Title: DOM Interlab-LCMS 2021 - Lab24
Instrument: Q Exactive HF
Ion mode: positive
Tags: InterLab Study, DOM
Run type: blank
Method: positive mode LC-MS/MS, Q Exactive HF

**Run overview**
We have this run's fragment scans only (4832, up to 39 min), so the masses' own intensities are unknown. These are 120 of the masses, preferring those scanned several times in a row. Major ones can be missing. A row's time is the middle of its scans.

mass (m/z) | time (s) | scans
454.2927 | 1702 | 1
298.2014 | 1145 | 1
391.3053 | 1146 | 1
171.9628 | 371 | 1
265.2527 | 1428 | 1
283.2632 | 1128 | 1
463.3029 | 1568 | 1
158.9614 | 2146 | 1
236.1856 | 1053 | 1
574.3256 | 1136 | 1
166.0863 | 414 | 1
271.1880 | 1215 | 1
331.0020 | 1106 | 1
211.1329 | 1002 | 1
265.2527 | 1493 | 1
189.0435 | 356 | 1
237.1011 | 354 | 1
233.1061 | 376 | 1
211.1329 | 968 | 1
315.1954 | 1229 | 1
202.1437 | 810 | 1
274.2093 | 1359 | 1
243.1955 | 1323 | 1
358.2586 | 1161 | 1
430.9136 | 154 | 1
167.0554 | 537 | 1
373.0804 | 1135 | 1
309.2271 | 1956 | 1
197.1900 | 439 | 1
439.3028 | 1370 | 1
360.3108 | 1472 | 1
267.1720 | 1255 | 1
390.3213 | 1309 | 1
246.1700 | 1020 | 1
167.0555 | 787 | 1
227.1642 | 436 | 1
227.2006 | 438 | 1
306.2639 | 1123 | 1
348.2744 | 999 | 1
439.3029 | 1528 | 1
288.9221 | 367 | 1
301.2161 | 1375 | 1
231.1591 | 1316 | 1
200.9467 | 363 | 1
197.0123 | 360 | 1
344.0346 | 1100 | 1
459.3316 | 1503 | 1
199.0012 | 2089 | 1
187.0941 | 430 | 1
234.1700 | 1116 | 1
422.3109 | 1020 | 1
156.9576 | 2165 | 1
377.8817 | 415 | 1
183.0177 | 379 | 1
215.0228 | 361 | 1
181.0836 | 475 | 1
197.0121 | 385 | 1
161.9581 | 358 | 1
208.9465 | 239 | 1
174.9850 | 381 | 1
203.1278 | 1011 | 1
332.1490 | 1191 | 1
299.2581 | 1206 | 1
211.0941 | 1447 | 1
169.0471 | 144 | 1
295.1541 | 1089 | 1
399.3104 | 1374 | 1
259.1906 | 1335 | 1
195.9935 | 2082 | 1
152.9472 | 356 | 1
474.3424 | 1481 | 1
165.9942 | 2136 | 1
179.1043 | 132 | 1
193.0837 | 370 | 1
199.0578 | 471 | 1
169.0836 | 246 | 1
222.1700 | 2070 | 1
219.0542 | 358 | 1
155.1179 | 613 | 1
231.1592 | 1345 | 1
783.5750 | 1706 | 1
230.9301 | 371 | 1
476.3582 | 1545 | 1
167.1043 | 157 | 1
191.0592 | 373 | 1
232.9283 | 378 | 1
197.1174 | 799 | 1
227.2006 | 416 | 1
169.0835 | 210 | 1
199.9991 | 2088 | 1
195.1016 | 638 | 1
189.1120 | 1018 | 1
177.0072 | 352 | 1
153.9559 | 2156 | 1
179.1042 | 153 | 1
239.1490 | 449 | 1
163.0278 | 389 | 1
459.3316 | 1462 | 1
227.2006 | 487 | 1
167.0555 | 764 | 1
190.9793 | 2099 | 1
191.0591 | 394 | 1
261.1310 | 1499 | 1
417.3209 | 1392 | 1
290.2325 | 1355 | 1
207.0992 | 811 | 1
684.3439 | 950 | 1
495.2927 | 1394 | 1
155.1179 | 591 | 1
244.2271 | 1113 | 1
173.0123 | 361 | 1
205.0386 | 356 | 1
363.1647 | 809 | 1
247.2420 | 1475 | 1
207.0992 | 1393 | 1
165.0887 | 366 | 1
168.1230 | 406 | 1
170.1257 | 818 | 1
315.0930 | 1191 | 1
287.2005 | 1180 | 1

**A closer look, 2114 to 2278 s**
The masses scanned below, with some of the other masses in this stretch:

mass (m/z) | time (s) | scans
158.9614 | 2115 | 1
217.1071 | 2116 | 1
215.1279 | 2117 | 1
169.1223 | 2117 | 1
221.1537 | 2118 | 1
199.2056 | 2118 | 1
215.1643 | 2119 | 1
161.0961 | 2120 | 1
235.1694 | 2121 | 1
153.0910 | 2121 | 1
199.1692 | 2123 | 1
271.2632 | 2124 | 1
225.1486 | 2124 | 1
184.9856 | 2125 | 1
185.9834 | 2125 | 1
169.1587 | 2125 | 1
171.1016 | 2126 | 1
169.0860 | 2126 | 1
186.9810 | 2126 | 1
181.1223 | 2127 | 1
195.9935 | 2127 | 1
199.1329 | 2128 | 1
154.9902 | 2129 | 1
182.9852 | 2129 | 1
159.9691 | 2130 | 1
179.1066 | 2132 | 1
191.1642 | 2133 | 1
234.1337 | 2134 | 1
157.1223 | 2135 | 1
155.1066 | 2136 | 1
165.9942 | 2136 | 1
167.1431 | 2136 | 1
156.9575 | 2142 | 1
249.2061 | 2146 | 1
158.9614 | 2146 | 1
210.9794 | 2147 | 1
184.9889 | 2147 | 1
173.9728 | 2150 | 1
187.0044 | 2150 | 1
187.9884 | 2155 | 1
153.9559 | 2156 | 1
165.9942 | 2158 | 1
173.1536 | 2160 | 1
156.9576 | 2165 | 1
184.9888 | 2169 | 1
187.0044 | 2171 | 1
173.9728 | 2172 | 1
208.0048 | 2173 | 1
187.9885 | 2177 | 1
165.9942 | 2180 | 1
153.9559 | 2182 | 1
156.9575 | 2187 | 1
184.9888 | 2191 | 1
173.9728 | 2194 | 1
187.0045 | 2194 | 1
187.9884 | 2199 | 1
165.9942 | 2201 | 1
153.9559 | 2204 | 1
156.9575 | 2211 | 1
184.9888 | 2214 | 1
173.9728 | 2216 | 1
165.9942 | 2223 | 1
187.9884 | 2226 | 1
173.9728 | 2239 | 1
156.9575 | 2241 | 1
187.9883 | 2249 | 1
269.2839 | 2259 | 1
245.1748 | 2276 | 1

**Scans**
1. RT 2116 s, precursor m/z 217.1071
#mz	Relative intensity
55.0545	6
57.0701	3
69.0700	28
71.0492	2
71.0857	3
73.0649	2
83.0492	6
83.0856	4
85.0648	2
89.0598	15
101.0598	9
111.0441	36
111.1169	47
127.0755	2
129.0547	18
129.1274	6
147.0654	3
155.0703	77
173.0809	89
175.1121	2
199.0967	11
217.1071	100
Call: Ion formula probably C10H17O5+. (p = 0.82)

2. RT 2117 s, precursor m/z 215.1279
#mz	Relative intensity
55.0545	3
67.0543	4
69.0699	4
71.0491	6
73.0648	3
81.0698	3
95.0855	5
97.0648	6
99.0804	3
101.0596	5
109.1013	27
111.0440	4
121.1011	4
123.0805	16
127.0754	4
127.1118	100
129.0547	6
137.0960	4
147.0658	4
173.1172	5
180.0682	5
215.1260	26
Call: Ion C11H19O4+, likely [M+H]+ of C11H18O4; structure open. (p = 0.95)

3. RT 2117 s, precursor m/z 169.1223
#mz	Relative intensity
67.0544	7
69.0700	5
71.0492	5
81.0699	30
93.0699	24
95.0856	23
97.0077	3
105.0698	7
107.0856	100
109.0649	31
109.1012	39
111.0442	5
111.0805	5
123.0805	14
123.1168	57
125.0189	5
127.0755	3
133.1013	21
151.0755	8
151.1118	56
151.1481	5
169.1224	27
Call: Ion C10H17O2+, likely [M+H]+ of C10H16O2; structure open. (p = 0.97)

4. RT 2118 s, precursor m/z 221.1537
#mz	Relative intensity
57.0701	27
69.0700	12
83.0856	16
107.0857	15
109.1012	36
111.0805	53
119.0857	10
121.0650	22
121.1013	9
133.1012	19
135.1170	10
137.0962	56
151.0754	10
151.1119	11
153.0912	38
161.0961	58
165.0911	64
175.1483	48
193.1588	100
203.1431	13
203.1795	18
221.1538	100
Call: Ion formula C14H21O2+; adduct and structure open. (p = 1.00)

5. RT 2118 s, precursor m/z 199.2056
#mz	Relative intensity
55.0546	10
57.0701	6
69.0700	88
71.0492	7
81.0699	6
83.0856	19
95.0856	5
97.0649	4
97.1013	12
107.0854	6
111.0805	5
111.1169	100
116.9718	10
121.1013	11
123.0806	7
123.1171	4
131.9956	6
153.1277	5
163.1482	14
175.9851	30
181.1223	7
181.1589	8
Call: Ion C13H27O+, likely [M+H]+ of C13H26O; structure open. (p = 0.96)

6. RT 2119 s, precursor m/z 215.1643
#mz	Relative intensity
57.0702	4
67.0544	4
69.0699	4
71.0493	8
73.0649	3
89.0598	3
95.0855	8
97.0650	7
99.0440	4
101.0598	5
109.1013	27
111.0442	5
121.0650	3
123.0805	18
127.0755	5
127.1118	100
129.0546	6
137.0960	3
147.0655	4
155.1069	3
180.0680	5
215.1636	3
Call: Ion C12H23O3+, likely [M+H]+ of C12H22O3; structure open. (p = 0.93)

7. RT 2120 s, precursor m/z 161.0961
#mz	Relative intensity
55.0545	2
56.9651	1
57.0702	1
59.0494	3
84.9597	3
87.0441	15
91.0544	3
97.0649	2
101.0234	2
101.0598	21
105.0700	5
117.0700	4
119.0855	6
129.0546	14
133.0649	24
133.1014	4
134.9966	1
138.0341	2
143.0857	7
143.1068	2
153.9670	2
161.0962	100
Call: Ion formula C11H13O+; adduct and structure open. (p = 0.94)

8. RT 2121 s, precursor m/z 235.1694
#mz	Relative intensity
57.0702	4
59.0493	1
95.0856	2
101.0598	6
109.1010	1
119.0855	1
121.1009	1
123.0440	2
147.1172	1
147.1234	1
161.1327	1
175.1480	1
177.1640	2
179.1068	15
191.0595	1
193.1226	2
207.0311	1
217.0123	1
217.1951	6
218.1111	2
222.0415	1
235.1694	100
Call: Ion C15H23O2+, likely [M+H]+ of C15H22O2; structure open. (p = 0.97)

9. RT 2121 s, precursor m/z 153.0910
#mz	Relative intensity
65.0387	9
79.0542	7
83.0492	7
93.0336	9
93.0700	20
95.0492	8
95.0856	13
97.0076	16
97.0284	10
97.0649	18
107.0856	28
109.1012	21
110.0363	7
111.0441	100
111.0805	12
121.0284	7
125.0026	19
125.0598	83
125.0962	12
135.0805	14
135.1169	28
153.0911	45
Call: Ion formula C9H13O2+; adduct and structure open. (p = 1.00)

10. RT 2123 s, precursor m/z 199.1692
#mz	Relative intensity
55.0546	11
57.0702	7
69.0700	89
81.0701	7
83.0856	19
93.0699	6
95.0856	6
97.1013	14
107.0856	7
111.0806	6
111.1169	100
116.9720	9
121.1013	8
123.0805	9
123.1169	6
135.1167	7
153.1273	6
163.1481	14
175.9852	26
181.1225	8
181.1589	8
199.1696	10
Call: Ion formula C12H23O2+; adduct and structure open. (p = 1.00)

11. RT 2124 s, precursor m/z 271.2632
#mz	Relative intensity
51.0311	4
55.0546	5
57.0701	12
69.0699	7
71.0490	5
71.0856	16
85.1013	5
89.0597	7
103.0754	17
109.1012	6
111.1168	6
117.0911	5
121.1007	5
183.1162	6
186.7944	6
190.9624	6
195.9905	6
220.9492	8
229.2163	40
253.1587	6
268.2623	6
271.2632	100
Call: Ion C17H35O2+, likely [M+H]+ of C17H34O2; structure open. (p = 0.90).
Chance of each structure for C17H34O2 [M+H]+: Isopropyl myristate, CCCCCCCCCCCCCC(=O)OC(C)C 20%; Propyl tetradecanoate, CCCCCCCCCCCCCC(=O)OCCC 6%; not listed 74%

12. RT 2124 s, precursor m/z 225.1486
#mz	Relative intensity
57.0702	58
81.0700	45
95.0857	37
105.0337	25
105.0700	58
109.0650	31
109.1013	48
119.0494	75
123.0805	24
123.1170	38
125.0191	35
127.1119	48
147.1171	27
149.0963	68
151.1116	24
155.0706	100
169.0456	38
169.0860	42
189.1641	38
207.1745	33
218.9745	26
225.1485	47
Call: Ion formula C13H21O3+; adduct and structure open. (p = 1.00)

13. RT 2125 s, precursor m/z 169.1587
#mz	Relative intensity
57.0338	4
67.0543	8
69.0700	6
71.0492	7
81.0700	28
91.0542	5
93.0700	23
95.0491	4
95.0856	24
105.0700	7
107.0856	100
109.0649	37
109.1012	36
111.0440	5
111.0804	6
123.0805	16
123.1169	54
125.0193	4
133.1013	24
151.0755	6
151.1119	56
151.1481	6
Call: Ion C11H21O+, likely [M+H]+ of C11H20O; structure open. (p = 0.90)

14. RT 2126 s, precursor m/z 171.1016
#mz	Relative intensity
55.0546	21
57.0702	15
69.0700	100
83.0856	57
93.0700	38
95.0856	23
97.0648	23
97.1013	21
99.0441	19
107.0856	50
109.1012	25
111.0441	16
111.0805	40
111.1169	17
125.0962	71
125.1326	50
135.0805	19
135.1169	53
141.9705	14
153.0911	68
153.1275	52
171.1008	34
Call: Ion formula C9H15O3+; adduct and structure open. (p = 1.00)

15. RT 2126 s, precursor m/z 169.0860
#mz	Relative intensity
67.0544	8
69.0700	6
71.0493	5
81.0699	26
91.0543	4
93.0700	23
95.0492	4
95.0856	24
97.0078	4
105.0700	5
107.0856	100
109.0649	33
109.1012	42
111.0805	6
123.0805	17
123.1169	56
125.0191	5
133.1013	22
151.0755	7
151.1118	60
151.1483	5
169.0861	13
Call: Ion C9H13O3+, likely [M+H]+ of C9H12O3; structure open. (p = 0.92)

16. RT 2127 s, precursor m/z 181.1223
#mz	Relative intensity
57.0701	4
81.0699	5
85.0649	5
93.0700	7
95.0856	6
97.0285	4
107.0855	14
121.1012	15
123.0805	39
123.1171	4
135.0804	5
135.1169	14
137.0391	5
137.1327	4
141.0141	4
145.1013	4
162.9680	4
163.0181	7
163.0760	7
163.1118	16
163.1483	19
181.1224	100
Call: Ion formula C11H17O2+; adduct and structure open. (p = 1.00).
Chance of each structure for C11H16O2 [M+H]+: Dihydroactinidiolide, CC1(C)CCCC2(C)OC(=O)C=C12 10%; CC1=C(C)C2(C)CC(=O)OC2(C)C1 4%; not listed 86%

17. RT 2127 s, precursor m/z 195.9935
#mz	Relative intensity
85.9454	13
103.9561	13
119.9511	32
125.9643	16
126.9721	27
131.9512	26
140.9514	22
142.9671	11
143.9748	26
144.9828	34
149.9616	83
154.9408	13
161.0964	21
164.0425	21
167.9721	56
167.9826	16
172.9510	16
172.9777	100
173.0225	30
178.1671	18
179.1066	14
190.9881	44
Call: Likely inorganic or metal-containing ion. (p = 0.80)

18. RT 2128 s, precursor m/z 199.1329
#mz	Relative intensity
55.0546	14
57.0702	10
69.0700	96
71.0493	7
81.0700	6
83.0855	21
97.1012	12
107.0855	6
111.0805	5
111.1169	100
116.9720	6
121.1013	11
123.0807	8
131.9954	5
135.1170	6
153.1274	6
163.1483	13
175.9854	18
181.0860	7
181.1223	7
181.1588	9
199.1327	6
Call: Ion formula C11H19O3+; adduct and structure open. (p = 0.99)

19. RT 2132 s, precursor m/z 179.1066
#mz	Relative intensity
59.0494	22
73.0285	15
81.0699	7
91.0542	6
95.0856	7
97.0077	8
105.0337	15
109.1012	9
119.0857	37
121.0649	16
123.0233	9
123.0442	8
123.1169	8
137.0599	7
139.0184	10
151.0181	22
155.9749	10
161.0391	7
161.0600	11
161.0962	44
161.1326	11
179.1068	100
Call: Ion C11H15O2+, likely [M+H]+ of C11H14O2; structure open. (p = 0.92)

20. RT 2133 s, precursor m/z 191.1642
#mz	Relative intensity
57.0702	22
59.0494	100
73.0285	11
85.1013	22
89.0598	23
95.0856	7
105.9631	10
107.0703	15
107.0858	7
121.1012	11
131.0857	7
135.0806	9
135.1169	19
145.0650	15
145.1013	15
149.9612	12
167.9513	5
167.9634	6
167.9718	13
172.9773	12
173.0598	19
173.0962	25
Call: Ion C10H23O3+, likely [M+H]+ of C10H22O3; structure open. (p = 0.95)

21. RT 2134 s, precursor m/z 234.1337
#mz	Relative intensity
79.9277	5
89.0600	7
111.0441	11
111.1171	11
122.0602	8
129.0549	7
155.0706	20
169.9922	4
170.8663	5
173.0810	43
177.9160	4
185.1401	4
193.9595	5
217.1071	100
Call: Ion formula C10H20NO5+; adduct and structure open. (p = 1.00)

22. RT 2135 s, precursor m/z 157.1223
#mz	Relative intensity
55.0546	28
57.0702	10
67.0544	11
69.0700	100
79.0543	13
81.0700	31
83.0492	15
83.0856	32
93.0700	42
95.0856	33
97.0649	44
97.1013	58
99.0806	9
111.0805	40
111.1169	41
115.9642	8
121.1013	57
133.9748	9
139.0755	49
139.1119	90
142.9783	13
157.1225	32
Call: Ion C9H17O2+, likely [M+H]+ of C9H16O2; structure open. (p = 0.94).
Chance of each structure for C9H16O2 [M+H]+: Hept-trans-2-en-1-yl acetate, CCCCC=CCOC(C)=O 3%; hex-2-en-1-yl propanoate, CCCC=CCOC(=O)CC 3%; Delta-nonalactone, CCCCC1CCCC(=O)O1 3%; Allyl hexanoate, C=CCOC(=O)CCCCC 3%; not listed 88%

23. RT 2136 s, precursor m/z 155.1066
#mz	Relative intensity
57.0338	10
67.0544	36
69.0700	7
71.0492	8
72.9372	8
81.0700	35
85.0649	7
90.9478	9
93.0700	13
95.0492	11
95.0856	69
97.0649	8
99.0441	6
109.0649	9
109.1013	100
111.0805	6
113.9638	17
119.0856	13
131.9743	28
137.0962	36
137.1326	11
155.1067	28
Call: Ion C9H15O2+, likely [M+H]+ of C9H14O2; structure open. (p = 0.82).
Chance of each structure for C9H14O2 [M+H]+: 5-pent-1-enyloxolan-2-one, CCCC=CC1CCC(=O)O1 11%; not listed 89%

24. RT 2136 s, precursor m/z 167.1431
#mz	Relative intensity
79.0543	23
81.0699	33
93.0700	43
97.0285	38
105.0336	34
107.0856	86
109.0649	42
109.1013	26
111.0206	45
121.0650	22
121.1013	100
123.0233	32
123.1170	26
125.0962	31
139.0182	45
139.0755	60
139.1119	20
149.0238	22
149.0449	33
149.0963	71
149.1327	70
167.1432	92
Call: Ion formula C11H19O+; adduct and structure open. (p = 1.00)

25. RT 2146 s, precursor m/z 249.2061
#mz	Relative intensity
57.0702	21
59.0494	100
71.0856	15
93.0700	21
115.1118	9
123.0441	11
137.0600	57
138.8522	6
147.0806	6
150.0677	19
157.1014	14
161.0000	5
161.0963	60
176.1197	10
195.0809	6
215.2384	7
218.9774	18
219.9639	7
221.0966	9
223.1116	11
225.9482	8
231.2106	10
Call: Ion C13H29O4+, likely [M+H]+ of C13H28O4; structure open.

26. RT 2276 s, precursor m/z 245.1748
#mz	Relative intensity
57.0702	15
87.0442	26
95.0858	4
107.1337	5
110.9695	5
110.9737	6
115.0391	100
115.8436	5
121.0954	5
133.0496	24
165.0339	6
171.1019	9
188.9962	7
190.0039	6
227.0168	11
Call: Ion C13H25O4+, likely [M+H]+ of C13H24O4; structure open. (p = 0.78) Class: Fatty Acyls.

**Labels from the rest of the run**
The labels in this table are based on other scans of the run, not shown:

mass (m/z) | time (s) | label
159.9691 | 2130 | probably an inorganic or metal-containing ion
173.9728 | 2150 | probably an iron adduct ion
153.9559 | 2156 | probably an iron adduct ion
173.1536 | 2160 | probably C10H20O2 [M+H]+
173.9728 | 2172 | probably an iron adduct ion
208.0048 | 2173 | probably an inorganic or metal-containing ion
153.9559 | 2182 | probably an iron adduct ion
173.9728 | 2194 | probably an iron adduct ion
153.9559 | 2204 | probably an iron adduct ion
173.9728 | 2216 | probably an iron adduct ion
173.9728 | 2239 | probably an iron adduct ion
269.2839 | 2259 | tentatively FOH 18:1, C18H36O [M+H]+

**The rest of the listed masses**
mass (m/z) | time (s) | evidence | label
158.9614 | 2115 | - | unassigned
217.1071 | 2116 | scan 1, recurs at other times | tentatively C10H17O5+ (perhaps background, or a peak's tail)
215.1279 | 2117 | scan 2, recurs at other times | probably C11H18O4 [M+H]+ (perhaps background, or a peak's tail)
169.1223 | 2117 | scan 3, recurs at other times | probably C10H16O2 [M+H]+ (perhaps background, or a peak's tail)
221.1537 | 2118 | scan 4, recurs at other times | C14H21O2+ (perhaps background, or a peak's tail)
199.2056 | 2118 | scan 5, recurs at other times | probably C13H26O [M+H]+ (perhaps background, or a peak's tail)
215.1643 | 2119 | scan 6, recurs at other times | probably C12H22O3 [M+H]+ (perhaps background, or a peak's tail)
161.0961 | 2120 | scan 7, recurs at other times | C11H13O+ (perhaps background, or a peak's tail)
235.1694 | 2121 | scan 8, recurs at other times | probably C15H22O2 [M+H]+ (perhaps background, or a peak's tail)
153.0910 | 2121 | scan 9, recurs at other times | C9H13O2+ (perhaps background, or a peak's tail)
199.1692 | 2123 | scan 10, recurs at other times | C12H23O2+ (perhaps background, or a peak's tail)
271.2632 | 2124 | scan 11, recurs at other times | probably C17H34O2 [M+H]+ (perhaps background, or a peak's tail)
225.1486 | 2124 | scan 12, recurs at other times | C13H21O3+ (perhaps background, or a peak's tail)
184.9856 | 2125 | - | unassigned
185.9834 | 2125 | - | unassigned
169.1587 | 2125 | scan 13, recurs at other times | probably C11H20O [M+H]+ (perhaps background, or a peak's tail)
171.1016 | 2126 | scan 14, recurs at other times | C9H15O3+ (perhaps background, or a peak's tail)
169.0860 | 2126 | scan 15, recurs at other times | probably C9H12O3 [M+H]+ (perhaps background, or a peak's tail)
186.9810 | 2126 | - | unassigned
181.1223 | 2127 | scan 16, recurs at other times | C11H17O2+ (perhaps background, or a peak's tail)
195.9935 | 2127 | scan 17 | probably an inorganic or metal-containing ion
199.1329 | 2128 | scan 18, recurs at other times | C11H19O3+ (perhaps background, or a peak's tail)
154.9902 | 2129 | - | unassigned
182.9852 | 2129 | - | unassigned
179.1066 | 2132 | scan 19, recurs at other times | probably C11H14O2 [M+H]+ (perhaps background, or a peak's tail)
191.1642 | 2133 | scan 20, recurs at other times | probably C10H22O3 [M+H]+ (perhaps background, or a peak's tail)
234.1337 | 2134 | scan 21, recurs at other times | C10H20NO5+ (perhaps background, or a peak's tail)
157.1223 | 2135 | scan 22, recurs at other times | probably C9H16O2 [M+H]+ (perhaps background, or a peak's tail)
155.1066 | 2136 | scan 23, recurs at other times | probably C9H14O2 [M+H]+ (perhaps background, or a peak's tail)
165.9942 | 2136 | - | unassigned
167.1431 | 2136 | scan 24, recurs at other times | C11H19O+ (perhaps background, or a peak's tail)
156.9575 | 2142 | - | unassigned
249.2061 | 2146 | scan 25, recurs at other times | probably C13H28O4 [M+H]+ (perhaps background, or a peak's tail)
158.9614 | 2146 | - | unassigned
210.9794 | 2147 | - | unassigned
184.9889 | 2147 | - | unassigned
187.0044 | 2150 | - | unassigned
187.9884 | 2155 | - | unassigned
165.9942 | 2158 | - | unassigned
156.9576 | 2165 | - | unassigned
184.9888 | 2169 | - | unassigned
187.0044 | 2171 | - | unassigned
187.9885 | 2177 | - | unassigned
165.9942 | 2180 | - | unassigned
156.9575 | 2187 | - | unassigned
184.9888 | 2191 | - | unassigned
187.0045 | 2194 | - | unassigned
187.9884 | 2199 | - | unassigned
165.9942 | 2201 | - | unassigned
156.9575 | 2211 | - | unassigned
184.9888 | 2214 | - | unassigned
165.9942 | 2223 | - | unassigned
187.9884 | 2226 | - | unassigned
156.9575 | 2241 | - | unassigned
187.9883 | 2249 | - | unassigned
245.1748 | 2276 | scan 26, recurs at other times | probably C13H24O4 [M+H]+ (perhaps background, or a peak's tail)